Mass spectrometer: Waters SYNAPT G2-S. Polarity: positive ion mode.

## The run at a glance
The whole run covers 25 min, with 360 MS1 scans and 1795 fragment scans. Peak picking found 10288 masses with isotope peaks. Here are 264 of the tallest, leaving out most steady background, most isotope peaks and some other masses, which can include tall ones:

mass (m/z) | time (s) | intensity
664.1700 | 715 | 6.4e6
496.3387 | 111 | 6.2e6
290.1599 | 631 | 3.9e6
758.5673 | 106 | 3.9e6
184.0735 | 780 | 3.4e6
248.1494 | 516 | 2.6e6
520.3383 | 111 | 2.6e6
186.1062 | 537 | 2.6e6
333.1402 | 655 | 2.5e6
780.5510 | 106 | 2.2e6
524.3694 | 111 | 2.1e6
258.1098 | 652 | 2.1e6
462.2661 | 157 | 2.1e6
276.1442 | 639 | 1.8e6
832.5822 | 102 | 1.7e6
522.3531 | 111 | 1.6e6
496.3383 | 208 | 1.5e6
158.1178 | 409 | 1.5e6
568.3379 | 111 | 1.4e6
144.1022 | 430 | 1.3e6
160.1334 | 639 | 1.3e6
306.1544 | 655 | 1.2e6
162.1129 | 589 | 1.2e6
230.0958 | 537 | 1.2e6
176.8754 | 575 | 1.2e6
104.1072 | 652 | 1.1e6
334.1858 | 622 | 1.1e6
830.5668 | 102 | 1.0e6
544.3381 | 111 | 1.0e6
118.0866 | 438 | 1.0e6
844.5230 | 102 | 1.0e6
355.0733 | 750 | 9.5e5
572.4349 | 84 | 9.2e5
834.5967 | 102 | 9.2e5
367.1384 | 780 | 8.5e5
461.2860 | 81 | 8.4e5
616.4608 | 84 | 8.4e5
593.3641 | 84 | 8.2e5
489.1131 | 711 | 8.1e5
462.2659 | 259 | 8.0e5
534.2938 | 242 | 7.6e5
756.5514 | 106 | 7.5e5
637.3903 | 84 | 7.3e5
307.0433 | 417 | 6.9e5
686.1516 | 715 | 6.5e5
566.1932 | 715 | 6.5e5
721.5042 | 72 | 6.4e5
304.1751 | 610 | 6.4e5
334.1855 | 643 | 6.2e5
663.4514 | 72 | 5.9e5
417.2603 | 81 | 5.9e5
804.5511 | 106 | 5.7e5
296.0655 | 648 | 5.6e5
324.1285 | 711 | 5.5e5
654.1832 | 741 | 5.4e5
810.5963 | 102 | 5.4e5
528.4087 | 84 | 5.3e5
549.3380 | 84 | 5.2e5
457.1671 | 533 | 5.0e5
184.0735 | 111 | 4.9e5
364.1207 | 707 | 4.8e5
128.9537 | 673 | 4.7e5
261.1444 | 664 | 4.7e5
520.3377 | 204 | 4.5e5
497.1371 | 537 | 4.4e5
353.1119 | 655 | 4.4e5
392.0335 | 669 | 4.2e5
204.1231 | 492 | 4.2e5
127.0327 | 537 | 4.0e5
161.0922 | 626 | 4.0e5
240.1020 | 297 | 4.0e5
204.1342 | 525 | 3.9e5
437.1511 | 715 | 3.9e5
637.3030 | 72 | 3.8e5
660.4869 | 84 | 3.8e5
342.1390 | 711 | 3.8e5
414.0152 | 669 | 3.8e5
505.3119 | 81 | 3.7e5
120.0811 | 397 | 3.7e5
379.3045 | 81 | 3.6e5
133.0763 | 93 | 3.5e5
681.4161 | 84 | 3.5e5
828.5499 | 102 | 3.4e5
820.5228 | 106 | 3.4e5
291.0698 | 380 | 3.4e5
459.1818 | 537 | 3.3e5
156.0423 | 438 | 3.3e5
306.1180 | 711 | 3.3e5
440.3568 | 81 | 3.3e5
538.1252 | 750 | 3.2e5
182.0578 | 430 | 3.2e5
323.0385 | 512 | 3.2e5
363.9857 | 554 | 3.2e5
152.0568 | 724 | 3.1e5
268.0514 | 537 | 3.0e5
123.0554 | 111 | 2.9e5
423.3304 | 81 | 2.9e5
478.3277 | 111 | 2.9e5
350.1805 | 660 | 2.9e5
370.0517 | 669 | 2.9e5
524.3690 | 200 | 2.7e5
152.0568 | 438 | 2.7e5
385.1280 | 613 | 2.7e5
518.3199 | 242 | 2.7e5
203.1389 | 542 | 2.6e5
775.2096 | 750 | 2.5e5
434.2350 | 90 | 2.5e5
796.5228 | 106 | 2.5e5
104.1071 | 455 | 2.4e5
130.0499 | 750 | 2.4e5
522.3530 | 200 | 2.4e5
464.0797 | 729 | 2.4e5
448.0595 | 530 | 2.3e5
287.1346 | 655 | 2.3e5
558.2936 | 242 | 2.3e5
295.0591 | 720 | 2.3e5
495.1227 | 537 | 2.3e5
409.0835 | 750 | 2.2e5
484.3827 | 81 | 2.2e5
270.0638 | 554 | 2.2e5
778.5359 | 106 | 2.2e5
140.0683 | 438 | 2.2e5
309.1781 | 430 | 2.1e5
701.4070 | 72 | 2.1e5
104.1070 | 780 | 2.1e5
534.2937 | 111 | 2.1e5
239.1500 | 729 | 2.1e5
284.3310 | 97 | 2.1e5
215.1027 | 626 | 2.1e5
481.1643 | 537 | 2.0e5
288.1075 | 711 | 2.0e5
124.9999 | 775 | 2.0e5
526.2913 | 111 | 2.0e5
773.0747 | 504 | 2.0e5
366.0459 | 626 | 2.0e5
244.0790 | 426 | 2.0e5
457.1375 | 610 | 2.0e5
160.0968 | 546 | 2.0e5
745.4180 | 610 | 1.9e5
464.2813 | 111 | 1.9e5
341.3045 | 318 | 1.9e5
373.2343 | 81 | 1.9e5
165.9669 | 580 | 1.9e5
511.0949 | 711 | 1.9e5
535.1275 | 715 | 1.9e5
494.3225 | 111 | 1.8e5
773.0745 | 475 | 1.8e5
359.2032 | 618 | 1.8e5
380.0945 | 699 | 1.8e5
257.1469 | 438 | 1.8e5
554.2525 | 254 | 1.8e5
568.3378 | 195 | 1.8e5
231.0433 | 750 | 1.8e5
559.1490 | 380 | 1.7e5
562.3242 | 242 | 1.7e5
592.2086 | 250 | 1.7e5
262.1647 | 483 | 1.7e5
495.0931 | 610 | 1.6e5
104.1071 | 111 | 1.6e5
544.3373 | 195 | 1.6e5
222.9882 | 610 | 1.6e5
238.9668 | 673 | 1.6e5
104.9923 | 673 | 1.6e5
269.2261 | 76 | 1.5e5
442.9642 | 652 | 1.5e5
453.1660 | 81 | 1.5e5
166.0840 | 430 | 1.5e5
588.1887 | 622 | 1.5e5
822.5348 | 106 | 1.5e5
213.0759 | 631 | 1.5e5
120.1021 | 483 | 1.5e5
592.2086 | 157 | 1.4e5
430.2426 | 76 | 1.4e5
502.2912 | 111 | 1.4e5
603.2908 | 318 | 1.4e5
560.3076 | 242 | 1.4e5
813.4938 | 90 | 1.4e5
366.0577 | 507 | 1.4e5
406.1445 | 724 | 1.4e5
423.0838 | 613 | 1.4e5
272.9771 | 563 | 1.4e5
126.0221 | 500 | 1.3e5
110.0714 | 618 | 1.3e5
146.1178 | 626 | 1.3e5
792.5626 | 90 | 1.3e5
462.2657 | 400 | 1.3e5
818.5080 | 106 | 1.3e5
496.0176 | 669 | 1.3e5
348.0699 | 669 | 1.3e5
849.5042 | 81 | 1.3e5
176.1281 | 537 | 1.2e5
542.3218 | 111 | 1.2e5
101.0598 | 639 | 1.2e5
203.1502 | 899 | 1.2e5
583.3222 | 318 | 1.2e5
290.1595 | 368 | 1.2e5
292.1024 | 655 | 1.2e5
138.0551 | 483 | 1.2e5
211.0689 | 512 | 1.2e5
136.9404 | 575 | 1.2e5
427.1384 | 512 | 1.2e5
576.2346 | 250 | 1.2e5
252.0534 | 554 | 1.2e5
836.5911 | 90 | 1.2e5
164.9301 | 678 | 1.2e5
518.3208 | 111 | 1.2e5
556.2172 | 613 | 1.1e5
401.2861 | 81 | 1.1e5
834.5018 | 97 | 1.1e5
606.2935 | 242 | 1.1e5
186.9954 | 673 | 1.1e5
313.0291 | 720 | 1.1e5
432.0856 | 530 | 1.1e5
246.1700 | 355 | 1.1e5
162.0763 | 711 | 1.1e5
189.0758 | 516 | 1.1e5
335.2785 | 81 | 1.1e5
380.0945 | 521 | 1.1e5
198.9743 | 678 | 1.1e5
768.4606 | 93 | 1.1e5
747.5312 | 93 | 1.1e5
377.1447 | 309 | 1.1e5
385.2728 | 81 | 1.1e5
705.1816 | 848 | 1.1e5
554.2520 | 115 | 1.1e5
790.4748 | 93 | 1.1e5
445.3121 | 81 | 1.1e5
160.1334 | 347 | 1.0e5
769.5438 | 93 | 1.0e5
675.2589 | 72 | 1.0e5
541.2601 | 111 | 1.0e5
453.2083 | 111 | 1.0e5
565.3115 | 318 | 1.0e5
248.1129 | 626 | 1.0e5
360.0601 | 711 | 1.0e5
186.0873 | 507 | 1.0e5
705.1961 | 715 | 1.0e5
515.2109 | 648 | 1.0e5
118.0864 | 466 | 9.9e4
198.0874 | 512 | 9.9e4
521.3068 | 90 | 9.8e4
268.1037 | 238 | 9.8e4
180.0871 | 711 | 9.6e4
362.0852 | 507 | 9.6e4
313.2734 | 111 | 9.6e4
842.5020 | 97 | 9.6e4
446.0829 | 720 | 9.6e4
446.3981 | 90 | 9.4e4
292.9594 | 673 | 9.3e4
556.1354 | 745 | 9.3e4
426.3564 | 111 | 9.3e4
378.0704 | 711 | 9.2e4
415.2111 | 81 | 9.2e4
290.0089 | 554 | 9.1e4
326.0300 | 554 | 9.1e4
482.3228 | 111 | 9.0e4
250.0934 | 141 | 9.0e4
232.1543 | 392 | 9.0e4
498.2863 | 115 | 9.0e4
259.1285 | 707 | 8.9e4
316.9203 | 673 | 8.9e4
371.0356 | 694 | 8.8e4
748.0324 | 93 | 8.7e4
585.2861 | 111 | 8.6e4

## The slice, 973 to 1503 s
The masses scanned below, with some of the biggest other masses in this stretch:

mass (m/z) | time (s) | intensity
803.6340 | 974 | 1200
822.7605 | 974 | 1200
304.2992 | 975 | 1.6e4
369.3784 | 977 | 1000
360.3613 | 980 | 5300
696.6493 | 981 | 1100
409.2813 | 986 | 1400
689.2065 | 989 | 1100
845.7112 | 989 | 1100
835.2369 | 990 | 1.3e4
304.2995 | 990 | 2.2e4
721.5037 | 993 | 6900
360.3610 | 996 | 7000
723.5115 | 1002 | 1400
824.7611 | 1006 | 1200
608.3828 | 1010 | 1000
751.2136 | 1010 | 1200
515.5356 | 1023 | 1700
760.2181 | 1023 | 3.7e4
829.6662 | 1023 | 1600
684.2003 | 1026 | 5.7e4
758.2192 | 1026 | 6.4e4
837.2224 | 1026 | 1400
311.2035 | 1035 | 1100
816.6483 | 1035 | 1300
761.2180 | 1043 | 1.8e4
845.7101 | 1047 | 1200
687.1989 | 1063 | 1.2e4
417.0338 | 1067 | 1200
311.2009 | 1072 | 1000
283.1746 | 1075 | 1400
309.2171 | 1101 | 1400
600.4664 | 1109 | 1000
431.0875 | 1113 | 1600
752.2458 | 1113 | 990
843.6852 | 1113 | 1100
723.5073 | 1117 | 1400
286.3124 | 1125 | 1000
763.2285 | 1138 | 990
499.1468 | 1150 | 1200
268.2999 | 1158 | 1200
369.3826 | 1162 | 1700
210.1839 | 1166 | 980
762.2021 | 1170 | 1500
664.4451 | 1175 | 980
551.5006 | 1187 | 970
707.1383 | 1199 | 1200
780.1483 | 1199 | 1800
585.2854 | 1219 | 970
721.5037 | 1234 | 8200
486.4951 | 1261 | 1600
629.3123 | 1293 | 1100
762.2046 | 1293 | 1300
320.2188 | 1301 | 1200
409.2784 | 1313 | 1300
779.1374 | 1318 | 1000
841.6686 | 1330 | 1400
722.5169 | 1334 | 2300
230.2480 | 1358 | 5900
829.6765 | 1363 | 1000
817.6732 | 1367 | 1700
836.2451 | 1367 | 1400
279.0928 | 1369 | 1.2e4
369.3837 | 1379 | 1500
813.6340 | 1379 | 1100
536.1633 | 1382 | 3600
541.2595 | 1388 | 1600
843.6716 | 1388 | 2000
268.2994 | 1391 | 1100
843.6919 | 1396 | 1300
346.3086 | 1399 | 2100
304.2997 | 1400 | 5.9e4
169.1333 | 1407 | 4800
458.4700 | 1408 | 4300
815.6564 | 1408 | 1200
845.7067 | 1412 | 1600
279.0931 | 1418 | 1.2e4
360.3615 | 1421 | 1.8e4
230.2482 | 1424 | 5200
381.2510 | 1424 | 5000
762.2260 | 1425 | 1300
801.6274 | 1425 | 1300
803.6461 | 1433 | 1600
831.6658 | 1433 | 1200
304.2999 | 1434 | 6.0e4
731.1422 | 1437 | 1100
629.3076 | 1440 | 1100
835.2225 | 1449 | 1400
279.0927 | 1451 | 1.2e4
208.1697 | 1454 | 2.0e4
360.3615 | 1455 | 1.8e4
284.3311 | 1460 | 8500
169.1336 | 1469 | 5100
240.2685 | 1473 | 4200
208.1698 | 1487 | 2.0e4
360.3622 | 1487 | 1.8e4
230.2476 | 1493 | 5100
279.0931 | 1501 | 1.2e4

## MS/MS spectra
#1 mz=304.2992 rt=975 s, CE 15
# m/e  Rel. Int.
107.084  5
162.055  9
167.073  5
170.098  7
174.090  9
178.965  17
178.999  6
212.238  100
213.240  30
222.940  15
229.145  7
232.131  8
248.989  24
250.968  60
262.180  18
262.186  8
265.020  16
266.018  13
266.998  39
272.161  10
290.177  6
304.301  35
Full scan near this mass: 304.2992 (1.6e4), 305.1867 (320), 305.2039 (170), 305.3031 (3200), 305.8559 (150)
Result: [M]+ of C21H38N; a weak lead is Benzododecinium, CCCCCCCCCCCC[N+](C)(C)Cc1ccccc1 or something close to it. Some main peaks are unassigned, so the spectrum may be mixed.

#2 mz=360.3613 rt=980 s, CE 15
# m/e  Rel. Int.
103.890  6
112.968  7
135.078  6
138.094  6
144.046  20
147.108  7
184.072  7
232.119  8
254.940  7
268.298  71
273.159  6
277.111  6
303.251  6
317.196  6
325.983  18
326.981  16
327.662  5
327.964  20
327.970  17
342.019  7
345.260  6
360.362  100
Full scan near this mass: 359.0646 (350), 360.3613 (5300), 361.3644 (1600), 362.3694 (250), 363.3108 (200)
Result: Tentative composition C25H46N+.

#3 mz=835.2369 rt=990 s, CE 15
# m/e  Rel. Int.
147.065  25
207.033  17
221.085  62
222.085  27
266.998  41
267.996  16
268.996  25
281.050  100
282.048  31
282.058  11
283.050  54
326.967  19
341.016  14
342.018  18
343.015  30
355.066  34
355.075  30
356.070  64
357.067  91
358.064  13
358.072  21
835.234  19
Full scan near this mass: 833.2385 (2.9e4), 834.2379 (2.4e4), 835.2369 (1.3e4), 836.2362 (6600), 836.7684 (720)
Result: Reads as siloxane background ion. Estimated probability 0.95.

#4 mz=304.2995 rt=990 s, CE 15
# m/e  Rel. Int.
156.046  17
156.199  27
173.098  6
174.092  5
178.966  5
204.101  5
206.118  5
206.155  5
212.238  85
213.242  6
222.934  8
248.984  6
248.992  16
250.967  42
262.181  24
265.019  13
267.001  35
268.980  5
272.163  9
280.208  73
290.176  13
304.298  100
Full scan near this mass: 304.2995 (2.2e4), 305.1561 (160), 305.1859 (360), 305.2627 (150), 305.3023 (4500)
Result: [M]+ of C21H38N; a weak lead is Benzododecinium, CCCCCCCCCCCC[N+](C)(C)Cc1ccccc1 or something close to it. Some main peaks are unassigned, so the spectrum may be mixed.

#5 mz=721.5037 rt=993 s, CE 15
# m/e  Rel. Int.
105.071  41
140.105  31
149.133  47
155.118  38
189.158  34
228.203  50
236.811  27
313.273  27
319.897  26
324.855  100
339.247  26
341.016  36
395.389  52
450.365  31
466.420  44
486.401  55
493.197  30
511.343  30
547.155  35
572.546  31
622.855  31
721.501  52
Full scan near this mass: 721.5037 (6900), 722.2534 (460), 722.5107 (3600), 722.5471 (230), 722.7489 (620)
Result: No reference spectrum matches. No formula scored well. Small ions: 155.118 C8H15N2O+, 149.133 C11H17+.

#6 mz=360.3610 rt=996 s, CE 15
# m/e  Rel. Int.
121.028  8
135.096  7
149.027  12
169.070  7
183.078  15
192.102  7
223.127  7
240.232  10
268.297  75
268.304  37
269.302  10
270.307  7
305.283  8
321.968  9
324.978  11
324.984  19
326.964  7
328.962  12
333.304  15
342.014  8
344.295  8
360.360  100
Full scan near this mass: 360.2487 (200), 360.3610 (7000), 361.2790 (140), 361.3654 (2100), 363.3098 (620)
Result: Tentative composition C25H46N+.

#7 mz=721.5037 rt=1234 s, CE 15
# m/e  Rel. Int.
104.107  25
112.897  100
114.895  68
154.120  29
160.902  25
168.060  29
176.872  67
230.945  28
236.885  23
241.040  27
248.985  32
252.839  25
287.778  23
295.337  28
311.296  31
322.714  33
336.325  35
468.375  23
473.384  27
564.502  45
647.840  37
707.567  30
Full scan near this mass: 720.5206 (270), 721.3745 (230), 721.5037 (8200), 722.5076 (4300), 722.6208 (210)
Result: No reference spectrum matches. No formula scored well. Small ions: 104.107 C5H14NO+. Commonly read as 104.107 (choline), though other structures fit.

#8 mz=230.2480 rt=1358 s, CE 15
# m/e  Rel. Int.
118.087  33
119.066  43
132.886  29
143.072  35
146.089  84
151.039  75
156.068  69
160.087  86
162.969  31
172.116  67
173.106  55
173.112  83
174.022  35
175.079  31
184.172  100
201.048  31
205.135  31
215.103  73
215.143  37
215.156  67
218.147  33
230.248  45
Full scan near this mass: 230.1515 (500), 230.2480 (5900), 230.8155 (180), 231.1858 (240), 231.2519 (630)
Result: Tentative composition C14H32NO+. This scan alone may not settle the call. Some main peaks are unassigned, so the spectrum may be mixed.

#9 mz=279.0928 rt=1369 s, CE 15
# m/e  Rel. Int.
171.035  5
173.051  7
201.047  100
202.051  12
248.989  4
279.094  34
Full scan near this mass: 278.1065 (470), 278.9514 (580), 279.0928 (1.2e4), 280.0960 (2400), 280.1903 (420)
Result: [M+H]+ of C18H15OP; best candidate, uncertain: Triphenylphosphine oxide, O=P(c1ccccc1)(c1ccccc1)c1ccccc1. This scan alone may not settle the call. Estimated probability 0.70.
Candidates for C18H15OP [M+H]+, with the chance of each: Triphenylphosphine oxide, O=P(c1ccccc1)(c1ccccc1)c1ccccc1, p=70%; none of these, p=30%

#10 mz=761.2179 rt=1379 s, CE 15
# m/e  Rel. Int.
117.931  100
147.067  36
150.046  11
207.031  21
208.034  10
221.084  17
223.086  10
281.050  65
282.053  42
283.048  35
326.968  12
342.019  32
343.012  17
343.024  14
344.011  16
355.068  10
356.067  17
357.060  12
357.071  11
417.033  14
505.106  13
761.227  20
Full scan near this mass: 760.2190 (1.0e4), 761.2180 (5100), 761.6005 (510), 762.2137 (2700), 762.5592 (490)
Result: Reads as siloxane background ion. This scan alone may not settle the call. Estimated probability 0.93.

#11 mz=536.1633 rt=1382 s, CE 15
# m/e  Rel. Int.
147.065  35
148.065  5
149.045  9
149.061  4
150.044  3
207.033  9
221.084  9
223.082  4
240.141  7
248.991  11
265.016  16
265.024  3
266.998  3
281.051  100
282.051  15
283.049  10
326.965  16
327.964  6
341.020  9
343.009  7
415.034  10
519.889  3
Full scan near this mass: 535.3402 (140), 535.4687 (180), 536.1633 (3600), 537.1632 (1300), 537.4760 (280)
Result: Reads as siloxane background ion. Estimated probability 0.95.

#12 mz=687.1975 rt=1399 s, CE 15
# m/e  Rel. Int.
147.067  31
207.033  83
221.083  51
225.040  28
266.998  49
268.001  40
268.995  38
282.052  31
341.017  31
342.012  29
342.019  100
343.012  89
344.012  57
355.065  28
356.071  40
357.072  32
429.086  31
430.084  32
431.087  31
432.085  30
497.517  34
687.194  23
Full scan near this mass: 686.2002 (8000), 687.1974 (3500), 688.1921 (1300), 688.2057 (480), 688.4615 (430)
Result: Reads as siloxane background ion. This scan alone may not settle the call. Estimated probability 0.93.

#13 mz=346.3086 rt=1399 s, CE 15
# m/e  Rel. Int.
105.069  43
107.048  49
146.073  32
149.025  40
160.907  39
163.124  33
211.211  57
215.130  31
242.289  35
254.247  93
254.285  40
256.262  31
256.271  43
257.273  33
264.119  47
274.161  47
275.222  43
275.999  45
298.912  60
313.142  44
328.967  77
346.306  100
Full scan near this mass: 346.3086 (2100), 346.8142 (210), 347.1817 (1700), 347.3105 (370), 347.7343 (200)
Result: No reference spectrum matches. No formula scored well. Small ions: 105.069 C8H9+. The spectrum may be mixed.

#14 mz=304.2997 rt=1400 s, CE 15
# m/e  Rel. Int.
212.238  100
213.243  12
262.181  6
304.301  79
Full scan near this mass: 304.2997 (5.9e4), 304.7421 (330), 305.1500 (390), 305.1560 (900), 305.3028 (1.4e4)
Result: [M]+ of C21H38N: Benzododecinium, CCCCCCCCCCCC[N+](C)(C)Cc1ccccc1, or an isomer much like it. This scan alone may not settle the call. Estimated probability 0.92.

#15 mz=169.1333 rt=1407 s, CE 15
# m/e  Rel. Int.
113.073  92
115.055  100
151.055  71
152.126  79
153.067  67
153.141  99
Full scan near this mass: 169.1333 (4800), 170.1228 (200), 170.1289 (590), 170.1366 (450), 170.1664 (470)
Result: Tentative composition C9H17N2O+. This scan alone may not settle the call. Some main peaks are unassigned, so the spectrum may be mixed.

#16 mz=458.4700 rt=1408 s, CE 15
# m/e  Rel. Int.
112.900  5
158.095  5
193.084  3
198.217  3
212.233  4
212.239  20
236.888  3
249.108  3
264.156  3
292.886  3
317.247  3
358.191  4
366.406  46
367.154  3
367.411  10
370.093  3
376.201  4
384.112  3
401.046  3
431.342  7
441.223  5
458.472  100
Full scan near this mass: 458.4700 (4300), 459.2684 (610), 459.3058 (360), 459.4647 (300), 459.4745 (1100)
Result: Likely formula C32H60N ([M]+, ion C32H60N+).

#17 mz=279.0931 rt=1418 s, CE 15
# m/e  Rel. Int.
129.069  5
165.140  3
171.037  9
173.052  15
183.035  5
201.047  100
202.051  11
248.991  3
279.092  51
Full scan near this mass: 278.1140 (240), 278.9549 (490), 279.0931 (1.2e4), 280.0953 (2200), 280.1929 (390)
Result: [M+H]+ of C18H15OP; best candidate, uncertain: Triphenylphosphine oxide, O=P(c1ccccc1)(c1ccccc1)c1ccccc1. This scan alone may not settle the call. Estimated probability 0.69.
Candidates for C18H15OP [M+H]+, with the chance of each: Triphenylphosphine oxide, O=P(c1ccccc1)(c1ccccc1)c1ccccc1, p=69%; none of these, p=31%

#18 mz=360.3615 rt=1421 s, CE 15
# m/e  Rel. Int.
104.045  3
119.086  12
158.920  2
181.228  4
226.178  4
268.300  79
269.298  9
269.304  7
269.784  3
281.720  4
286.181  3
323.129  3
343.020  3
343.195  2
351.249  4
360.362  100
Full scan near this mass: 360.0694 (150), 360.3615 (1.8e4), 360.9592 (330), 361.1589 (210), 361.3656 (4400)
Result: Fragment formulas: 268.300 C18H38N+, 119.086 C9H11+. [M]+ of C25H46N; a weak lead is Cetalkonium, CCCCCCCCCCCCCCCC[N+](C)(C)Cc1ccccc1 or something close to it. Estimated probability 0.58. Likely class: Benzene and substituted derivatives.

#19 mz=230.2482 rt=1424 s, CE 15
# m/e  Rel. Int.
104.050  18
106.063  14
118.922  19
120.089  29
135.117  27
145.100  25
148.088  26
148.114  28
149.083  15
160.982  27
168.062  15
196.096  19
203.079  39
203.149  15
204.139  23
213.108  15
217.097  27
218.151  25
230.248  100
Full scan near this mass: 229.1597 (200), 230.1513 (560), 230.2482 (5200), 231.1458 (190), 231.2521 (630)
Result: Tentative composition C14H32NO+. This scan alone may not settle the call. Some main peaks are unassigned, so the spectrum may be mixed.

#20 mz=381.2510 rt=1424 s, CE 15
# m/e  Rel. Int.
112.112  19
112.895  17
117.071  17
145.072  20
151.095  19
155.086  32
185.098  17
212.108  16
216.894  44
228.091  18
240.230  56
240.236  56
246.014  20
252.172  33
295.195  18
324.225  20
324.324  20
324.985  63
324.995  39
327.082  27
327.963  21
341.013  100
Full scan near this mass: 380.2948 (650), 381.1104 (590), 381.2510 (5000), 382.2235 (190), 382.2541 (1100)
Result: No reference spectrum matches. No formula scored well. Small ions: 155.086 C12H11+, 112.112 C7H14N+.

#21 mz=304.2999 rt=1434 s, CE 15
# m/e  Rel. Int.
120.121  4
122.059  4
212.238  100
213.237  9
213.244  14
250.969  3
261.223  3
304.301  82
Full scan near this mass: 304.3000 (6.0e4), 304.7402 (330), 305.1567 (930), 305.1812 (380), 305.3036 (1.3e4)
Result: [M]+ of C21H38N; a weak lead is Benzododecinium, CCCCCCCCCCCC[N+](C)(C)Cc1ccccc1 or something close to it. This scan alone may not settle the call. Estimated probability 0.64.
Candidates for C21H38N [M]+, with the chance of each: Benzododecinium, CCCCCCCCCCCC[N+](C)(C)Cc1ccccc1, p=29%; none of these, p=71%

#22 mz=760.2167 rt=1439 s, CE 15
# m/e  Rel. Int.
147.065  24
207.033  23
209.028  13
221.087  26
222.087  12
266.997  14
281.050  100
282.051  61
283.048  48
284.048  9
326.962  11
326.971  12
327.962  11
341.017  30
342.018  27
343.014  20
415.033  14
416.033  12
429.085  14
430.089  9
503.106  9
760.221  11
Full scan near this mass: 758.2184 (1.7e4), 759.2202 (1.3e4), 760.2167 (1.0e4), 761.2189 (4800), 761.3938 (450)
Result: Reads as siloxane background ion. Estimated probability 0.95.

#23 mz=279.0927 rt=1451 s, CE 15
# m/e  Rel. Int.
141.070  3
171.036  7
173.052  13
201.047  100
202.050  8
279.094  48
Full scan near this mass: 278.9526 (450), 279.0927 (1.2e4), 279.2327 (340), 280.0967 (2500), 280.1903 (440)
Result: [M+H]+ of C18H15OP; best candidate, uncertain: Triphenylphosphine oxide, O=P(c1ccccc1)(c1ccccc1)c1ccccc1. This scan alone may not settle the call. Estimated probability 0.70.
Candidates for C18H15OP [M+H]+, with the chance of each: Triphenylphosphine oxide, O=P(c1ccccc1)(c1ccccc1)c1ccccc1, p=70%; none of these, p=30%

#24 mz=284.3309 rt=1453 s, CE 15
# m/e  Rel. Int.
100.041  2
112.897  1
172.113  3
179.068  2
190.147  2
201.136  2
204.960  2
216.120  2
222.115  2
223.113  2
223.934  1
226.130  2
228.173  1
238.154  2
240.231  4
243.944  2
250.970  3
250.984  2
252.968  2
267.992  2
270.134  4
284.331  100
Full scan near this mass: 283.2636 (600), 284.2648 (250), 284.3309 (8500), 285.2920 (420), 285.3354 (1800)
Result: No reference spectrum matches. No formula scored well.

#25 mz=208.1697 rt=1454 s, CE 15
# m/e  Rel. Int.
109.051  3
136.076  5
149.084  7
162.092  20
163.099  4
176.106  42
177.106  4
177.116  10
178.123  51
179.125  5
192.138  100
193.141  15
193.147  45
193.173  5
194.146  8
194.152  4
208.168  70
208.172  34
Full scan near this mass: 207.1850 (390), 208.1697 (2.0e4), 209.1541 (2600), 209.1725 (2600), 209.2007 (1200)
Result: Peaks explained: 192.138 C12H18NO+, 178.123 C11H16NO+, 136.076 C8H10NO+. Tentative composition C13H22NO+. Estimated probability 0.57.
Candidates for C13H21NO [M+H]+, with the chance of each: CC(C)(C)c1ccc(O)c(C(C)(C)C)n1 (in silico), p=13%; none of these, p=87%

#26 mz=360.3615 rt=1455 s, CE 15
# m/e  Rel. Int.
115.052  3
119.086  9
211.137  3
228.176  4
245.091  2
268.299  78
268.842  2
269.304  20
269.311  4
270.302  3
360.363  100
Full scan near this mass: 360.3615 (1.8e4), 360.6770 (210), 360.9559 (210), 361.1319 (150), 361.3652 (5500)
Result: Assigned ions: 268.299 C18H38N+, 119.086 C9H11+. [M]+ of C25H46N; a weak lead is Cetalkonium, CCCCCCCCCCCCCCCC[N+](C)(C)Cc1ccccc1 or something close to it. Estimated probability 0.58.

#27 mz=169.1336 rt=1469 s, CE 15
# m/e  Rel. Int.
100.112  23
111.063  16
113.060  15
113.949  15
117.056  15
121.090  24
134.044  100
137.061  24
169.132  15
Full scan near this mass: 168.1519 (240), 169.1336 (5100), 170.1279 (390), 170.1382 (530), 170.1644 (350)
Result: Tentative composition C9H17N2O+. This scan alone may not settle the call. Some main peaks are unassigned, so the spectrum may be mixed.

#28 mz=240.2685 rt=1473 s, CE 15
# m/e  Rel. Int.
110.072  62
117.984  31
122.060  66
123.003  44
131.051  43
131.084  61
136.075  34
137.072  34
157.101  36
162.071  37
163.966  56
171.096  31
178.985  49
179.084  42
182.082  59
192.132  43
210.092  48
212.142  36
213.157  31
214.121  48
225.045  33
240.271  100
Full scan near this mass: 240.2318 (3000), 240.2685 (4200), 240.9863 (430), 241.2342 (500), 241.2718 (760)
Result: Tentative composition C16H34N+. Possibly formed in the source. Some main peaks are unassigned, so the spectrum may be mixed. The spectrum may be mixed.

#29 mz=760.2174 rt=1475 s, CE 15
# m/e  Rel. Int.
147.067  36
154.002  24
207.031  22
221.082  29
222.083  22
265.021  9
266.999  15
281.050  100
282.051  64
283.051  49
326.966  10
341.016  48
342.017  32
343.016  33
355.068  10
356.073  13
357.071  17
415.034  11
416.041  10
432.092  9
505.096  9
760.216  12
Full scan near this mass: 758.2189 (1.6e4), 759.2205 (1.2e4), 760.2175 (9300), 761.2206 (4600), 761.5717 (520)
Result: Reads as siloxane background ion. Estimated probability 0.95.

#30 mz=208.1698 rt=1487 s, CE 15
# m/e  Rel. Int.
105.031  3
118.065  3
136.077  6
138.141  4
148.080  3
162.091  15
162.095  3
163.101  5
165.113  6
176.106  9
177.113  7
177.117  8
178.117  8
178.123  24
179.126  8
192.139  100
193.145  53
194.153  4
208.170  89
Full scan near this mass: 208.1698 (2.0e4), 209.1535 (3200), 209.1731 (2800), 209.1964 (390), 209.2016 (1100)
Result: Tentative composition C13H22NO+. The call may need more than this one scan. Estimated probability 0.65.

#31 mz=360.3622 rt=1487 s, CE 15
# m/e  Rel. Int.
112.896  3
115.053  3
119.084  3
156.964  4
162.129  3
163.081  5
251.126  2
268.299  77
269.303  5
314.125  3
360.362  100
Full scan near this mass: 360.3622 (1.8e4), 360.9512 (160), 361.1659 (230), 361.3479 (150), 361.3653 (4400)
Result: [M]+ of C25H46N; a weak lead is Cetalkonium, CCCCCCCCCCCCCCCC[N+](C)(C)Cc1ccccc1 or something close to it. Estimated probability 0.58.

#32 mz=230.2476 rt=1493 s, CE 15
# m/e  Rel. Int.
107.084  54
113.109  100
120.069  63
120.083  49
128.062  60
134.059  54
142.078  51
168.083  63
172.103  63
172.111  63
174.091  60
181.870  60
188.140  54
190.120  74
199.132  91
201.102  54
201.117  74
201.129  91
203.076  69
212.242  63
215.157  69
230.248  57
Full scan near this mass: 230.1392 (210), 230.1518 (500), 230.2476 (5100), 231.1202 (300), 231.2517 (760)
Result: Tentative composition C14H32NO+. Some main peaks are unassigned, so the spectrum may be mixed.

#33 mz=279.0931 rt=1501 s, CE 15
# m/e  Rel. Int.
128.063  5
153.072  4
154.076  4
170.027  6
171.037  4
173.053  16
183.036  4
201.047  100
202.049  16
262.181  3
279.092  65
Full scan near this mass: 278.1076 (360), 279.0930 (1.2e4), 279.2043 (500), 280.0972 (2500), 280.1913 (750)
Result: [M+H]+ of C18H15OP; best candidate, uncertain: Triphenylphosphine oxide, O=P(c1ccccc1)(c1ccccc1)c1ccccc1. This scan alone may not settle the call. Estimated probability 0.69.
Candidates for C18H15OP [M+H]+, with the chance of each: Triphenylphosphine oxide, O=P(c1ccccc1)(c1ccccc1)c1ccccc1, p=69%; none of these, p=31%

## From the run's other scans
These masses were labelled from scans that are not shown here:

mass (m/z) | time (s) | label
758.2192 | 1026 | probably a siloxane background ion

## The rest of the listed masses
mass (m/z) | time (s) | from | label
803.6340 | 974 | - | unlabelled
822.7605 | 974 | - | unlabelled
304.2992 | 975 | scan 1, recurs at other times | tentatively Benzododecinium or an isomer, C21H38N [M]+ (the spectrum may be mixed), usually a lab contaminant (perhaps background, or a peak's tail)
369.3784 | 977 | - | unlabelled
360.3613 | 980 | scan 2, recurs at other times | tentatively C25H46N+ (perhaps background, or a peak's tail)
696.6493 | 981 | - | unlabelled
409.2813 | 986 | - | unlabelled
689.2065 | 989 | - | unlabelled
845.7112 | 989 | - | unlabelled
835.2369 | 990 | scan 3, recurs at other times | probably a siloxane background ion (perhaps background, or a peak's tail)
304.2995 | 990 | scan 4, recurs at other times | tentatively Benzododecinium or an isomer, C21H38N [M]+ (the spectrum may be mixed), usually a lab contaminant (perhaps background, or a peak's tail)
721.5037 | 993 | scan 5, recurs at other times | unlabelled (perhaps background, or a peak's tail)
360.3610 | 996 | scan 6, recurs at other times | tentatively C25H46N+ (perhaps background, or a peak's tail)
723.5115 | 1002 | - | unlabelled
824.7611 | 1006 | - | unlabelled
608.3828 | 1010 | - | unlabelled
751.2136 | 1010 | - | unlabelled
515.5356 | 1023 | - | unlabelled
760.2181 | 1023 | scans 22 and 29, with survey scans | probably an isotope peak of 758.2192
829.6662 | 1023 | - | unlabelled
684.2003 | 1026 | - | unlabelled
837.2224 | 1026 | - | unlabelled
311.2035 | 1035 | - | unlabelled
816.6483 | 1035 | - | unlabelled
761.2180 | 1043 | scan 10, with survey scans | probably an isotope peak of 758.2192
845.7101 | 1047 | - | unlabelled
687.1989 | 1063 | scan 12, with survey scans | probably an isotope peak of 684.2003
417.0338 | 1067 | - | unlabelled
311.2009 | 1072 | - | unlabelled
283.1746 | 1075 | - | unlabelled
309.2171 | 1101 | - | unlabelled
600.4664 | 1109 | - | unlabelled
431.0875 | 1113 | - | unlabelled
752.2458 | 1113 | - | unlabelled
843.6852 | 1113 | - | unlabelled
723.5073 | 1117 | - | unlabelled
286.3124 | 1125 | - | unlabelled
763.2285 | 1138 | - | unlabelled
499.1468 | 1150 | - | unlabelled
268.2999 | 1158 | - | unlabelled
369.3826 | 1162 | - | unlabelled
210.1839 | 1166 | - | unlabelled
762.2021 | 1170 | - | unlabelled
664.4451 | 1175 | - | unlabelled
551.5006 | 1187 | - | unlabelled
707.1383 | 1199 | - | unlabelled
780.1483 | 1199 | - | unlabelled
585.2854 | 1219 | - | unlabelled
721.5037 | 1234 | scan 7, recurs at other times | unlabelled (perhaps background, or a peak's tail)
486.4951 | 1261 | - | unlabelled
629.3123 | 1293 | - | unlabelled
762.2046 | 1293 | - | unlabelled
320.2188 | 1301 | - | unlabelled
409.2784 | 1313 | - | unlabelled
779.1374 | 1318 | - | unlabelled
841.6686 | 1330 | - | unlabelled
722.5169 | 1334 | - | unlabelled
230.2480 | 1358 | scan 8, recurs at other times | tentatively C14H32NO+ (the spectrum may be mixed) (perhaps background, or a peak's tail)
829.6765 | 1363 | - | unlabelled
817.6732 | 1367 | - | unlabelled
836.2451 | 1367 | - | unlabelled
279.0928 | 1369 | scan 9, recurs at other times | tentatively Triphenylphosphine oxide, C18H15OP [M+H]+, usually a lab contaminant (perhaps background, or a peak's tail)
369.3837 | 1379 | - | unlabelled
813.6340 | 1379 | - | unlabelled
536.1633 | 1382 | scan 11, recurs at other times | probably a siloxane background ion (perhaps background, or a peak's tail)
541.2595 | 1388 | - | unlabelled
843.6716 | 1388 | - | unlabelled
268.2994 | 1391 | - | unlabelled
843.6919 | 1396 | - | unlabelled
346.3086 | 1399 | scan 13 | unlabelled
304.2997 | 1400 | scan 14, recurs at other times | likely Benzododecinium or an isomer, C21H38N [M]+, usually a lab contaminant (perhaps background, or a peak's tail)
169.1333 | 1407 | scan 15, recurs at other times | tentatively C9H17N2O+ (the spectrum may be mixed) (perhaps background, or a peak's tail)
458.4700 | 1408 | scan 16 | probably C32H60N [M]+
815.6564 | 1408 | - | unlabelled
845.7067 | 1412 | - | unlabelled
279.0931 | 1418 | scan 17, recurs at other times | tentatively Triphenylphosphine oxide, C18H15OP [M+H]+, usually a lab contaminant (perhaps background, or a peak's tail)
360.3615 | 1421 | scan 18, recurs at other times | tentatively Cetalkonium or an isomer, C25H46N [M]+, usually a lab contaminant (perhaps background, or a peak's tail)
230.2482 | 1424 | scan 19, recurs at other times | tentatively C14H32NO+ (the spectrum may be mixed) (perhaps background, or a peak's tail)
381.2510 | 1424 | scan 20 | unlabelled
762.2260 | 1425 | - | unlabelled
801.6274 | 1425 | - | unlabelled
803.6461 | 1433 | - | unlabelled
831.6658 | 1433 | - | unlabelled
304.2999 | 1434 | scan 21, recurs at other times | tentatively Benzododecinium or an isomer, C21H38N [M]+, usually a lab contaminant (perhaps background, or a peak's tail)
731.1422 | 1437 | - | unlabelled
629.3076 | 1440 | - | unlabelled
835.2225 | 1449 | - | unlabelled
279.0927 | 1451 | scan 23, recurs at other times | tentatively Triphenylphosphine oxide, C18H15OP [M+H]+, usually a lab contaminant (perhaps background, or a peak's tail)
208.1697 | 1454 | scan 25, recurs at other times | tentatively C13H22NO+ (perhaps background, or a peak's tail)
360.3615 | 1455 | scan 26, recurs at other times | tentatively Cetalkonium or an isomer, C25H46N [M]+, usually a lab contaminant (perhaps background, or a peak's tail)
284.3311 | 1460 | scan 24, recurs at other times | unlabelled (perhaps background, or a peak's tail)
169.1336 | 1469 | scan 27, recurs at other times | tentatively C9H17N2O+ (the spectrum may be mixed) (perhaps background, or a peak's tail)
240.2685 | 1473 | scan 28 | tentatively C16H34N+ (the spectrum may be mixed)
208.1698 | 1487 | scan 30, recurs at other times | tentatively C13H22NO+ (perhaps background, or a peak's tail)
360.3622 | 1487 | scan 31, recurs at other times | tentatively Cetalkonium or an isomer, C25H46N [M]+, usually a lab contaminant (perhaps background, or a peak's tail)
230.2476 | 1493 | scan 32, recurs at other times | tentatively C14H32NO+ (the spectrum may be mixed) (perhaps background, or a peak's tail)
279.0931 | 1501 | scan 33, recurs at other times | tentatively Triphenylphosphine oxide, C18H15OP [M+H]+, usually a lab contaminant (perhaps background, or a peak's tail)